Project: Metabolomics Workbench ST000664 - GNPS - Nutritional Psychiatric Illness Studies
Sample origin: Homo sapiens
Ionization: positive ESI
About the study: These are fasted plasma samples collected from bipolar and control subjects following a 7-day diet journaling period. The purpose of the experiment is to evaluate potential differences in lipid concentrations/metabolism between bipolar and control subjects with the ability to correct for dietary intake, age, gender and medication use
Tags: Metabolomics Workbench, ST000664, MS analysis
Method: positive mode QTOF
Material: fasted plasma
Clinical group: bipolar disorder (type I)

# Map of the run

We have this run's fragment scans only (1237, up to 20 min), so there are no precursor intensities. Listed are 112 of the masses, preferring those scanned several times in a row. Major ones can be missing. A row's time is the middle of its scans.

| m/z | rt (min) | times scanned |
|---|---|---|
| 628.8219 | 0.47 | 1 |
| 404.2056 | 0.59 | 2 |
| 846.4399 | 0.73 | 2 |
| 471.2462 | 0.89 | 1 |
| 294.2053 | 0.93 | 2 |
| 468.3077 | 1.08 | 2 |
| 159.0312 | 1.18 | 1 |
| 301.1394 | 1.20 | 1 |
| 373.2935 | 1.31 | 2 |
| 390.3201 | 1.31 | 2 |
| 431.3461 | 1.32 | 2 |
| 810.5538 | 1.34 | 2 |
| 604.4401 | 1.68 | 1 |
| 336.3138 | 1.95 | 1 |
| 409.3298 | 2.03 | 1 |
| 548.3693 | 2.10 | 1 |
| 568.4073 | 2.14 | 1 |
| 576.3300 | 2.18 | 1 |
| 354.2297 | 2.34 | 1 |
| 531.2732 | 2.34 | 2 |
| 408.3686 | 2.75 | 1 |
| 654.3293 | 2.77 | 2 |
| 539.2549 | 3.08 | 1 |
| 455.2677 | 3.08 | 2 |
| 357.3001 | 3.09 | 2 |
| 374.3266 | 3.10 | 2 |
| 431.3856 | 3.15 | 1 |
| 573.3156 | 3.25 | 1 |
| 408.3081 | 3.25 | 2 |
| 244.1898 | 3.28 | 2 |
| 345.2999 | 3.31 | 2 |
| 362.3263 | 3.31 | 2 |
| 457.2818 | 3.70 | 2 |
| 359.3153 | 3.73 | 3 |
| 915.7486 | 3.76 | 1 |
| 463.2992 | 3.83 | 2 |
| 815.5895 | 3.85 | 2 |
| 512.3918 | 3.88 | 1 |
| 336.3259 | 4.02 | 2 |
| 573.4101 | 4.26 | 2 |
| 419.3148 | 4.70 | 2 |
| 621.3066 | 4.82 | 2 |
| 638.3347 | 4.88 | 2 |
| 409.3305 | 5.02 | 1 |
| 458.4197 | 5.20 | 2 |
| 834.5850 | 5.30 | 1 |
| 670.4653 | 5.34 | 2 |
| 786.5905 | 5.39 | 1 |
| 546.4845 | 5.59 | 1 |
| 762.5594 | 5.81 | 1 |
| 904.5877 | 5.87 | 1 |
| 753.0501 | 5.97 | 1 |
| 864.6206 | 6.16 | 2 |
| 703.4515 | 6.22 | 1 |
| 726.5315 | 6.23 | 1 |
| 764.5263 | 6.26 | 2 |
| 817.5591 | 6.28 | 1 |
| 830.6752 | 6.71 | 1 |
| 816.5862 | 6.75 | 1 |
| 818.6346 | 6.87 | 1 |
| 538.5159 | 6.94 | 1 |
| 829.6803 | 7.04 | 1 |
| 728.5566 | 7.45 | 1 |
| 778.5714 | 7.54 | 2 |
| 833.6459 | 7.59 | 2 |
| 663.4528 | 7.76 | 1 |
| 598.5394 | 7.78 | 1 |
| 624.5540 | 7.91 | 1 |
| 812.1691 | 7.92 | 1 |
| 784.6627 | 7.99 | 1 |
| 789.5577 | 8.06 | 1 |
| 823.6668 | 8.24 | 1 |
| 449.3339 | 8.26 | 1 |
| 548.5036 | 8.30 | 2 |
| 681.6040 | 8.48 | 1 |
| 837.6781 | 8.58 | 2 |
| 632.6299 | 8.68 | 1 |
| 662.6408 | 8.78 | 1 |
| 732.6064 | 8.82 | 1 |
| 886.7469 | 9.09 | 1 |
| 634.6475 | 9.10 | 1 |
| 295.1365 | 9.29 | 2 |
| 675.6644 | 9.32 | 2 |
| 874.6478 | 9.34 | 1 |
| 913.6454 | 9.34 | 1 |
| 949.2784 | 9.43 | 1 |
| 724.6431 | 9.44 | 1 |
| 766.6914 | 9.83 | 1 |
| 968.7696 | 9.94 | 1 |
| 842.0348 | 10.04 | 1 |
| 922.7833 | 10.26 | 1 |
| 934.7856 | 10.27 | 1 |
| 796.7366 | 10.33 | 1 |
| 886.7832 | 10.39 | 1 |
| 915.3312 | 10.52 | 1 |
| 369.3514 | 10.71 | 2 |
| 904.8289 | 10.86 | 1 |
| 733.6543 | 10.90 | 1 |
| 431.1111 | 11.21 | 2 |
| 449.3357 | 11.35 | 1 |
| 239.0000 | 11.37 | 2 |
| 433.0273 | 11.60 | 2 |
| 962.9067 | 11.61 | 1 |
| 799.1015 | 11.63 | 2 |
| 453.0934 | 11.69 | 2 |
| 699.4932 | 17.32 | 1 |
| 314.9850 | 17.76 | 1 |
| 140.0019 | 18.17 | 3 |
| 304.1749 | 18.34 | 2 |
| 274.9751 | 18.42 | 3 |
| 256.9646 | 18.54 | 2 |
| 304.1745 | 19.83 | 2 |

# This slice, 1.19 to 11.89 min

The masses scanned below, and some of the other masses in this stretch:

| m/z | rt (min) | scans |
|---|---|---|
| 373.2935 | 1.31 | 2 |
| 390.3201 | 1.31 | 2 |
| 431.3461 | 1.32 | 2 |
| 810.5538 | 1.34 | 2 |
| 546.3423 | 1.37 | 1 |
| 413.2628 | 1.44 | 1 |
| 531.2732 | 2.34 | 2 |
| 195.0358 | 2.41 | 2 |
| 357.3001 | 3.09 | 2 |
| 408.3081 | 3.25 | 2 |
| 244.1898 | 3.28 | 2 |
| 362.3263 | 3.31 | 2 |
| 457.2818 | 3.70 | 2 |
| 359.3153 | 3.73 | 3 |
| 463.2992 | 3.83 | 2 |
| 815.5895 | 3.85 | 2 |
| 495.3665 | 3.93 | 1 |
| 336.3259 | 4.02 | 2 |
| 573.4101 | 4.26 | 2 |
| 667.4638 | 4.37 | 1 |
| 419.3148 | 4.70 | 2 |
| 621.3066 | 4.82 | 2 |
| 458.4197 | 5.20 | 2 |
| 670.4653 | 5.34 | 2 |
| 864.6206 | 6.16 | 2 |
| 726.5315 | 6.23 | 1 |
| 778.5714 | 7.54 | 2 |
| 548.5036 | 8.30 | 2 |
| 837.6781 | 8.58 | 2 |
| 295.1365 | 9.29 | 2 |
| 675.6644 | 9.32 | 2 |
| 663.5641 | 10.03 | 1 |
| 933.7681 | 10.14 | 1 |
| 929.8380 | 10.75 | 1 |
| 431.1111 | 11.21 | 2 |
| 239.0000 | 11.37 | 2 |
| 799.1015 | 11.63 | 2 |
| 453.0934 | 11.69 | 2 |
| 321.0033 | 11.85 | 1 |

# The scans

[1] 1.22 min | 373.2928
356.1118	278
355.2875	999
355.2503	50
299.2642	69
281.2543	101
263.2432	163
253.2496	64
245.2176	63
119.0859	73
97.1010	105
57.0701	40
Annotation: Ion formula probably C21H41O5+. This ion alone may not settle the call.

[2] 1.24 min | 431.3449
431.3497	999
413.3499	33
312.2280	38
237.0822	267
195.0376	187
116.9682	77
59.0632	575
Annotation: Ion formula probably C23H47N2O5+. This ion alone may not settle the call.

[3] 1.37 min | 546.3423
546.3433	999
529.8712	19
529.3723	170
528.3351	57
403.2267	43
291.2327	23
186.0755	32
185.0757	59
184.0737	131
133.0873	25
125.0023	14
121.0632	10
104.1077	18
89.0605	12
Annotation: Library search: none. No formula scored well. Mass differences fit H2O to 528.3351. By mass alone: 104.1077 C5H14NO+, 89.0605 C4H9O2+.

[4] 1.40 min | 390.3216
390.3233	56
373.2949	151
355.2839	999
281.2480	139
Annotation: C21H44NO5+; most likely C21H40O5 as [M+NH4]+. No structure assigned. Estimated probability 0.99.
Fragment ions: 281.2480: C18H33O2+ | 355.2839: C21H39O4+ (H2O + NH3 lost) | 373.2949: C21H41O5+ (NH3 lost) | 390.3233: C21H44NO5+ precursor

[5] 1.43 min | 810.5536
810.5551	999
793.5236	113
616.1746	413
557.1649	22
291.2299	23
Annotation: C41H80NO14+; most likely C41H76O14 as [M+NH4]+. No structure assigned.

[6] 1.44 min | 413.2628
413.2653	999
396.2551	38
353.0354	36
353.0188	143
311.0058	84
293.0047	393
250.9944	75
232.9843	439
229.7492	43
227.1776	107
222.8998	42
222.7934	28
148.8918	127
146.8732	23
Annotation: Ion formula probably C24H38NaO4+.

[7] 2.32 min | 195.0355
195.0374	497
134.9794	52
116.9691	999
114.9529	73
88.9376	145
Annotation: Reads as inorganic or metal-containing ion. Estimated probability 0.80.

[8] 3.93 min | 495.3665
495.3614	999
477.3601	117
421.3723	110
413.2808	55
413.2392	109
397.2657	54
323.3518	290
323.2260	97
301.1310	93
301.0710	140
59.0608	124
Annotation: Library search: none. No formula scored well. Mass differences fit H2O to 477.3601. By mass alone: 59.0608 C2H7N2+.

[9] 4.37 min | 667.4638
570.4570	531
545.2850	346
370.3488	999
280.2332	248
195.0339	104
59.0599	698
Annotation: Ion formula probably C40H63N2O6+. This ion alone may not settle the call. Estimated probability 0.55.
Fragment ions: 59.0599: C2H7N2+ | 370.3488: C26H44N+ | 570.4570: C39H58N2O+•

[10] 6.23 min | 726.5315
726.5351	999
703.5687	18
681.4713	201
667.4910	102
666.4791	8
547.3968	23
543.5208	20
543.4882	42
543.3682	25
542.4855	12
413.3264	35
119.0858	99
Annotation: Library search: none. Candidate ion formulas, none certain: C44H72NO7+ 0.12. By mass alone: 119.0858 C9H11+.

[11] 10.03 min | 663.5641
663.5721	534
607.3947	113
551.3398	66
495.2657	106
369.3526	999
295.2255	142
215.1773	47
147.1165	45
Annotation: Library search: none. Candidate ion formulas, none certain: C40H75N2O5+ 0.16.

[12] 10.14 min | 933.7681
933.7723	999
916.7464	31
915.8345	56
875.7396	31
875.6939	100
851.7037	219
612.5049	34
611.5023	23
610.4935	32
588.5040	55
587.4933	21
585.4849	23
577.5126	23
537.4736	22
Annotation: Ion formula probably C60H102NO6+. What was isolated is the M+1 isotope of that ion. Estimated probability 0.85.

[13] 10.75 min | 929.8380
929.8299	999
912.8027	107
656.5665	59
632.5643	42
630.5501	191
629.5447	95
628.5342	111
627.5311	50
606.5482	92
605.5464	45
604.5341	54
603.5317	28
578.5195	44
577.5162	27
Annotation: Ion formula probably C59H110NO6+. What was isolated is the M+1 isotope of that ion. Estimated probability 0.84.

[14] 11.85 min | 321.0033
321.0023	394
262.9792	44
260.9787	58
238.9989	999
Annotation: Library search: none. No formula scored well.

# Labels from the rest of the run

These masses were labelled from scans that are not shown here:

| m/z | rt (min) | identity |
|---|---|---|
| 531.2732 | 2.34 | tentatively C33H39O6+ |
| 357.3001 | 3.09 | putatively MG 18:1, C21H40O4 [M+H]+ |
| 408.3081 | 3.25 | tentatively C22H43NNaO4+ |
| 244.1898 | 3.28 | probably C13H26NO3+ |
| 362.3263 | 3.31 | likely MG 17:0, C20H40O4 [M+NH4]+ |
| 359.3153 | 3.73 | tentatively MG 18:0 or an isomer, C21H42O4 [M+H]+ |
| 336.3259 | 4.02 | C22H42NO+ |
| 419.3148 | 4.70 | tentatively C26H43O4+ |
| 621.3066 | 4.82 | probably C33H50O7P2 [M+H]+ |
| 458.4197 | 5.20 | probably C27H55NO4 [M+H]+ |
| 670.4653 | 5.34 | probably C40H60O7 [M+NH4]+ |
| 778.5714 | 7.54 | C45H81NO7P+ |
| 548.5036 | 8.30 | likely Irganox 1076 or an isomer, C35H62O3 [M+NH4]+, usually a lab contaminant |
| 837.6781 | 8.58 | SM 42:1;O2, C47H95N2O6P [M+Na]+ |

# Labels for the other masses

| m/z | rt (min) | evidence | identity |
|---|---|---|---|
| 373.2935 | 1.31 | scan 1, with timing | probably [M+H]+ of the molecule that gives 390.3201 (C21H40O5) |
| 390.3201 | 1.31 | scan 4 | probably C21H40O5 [M+NH4]+ |
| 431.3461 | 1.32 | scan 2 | tentatively C23H47N2O5+ |
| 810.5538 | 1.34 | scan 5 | probably C41H76O14 [M+NH4]+ |
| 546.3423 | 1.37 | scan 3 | unlabelled |
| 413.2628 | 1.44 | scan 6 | tentatively C24H38NaO4+ |
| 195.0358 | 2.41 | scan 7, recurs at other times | probably an inorganic or metal-containing ion (perhaps background, or a peak's tail) |
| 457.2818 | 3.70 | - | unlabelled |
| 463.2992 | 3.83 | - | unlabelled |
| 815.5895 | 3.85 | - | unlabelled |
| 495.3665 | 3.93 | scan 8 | unlabelled |
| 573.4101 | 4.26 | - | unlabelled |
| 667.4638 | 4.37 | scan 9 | tentatively C40H63N2O6+ |
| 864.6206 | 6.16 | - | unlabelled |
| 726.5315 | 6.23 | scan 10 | unlabelled |
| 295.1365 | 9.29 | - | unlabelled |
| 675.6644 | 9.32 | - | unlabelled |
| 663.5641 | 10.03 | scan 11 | unlabelled |
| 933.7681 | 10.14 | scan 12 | perhaps an isotope peak of C60H102NO6+ |
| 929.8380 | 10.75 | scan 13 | perhaps an isotope peak of C59H110NO6+ |
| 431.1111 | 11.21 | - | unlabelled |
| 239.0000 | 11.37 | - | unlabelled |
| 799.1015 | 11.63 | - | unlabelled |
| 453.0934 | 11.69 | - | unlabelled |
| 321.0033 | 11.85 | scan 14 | unlabelled |

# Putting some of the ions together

- At 1.31 min, 2 masses probably come from one molecule, C21H40O5: 390.3201 [M+NH4]+ and 373.2935 [M+H]+.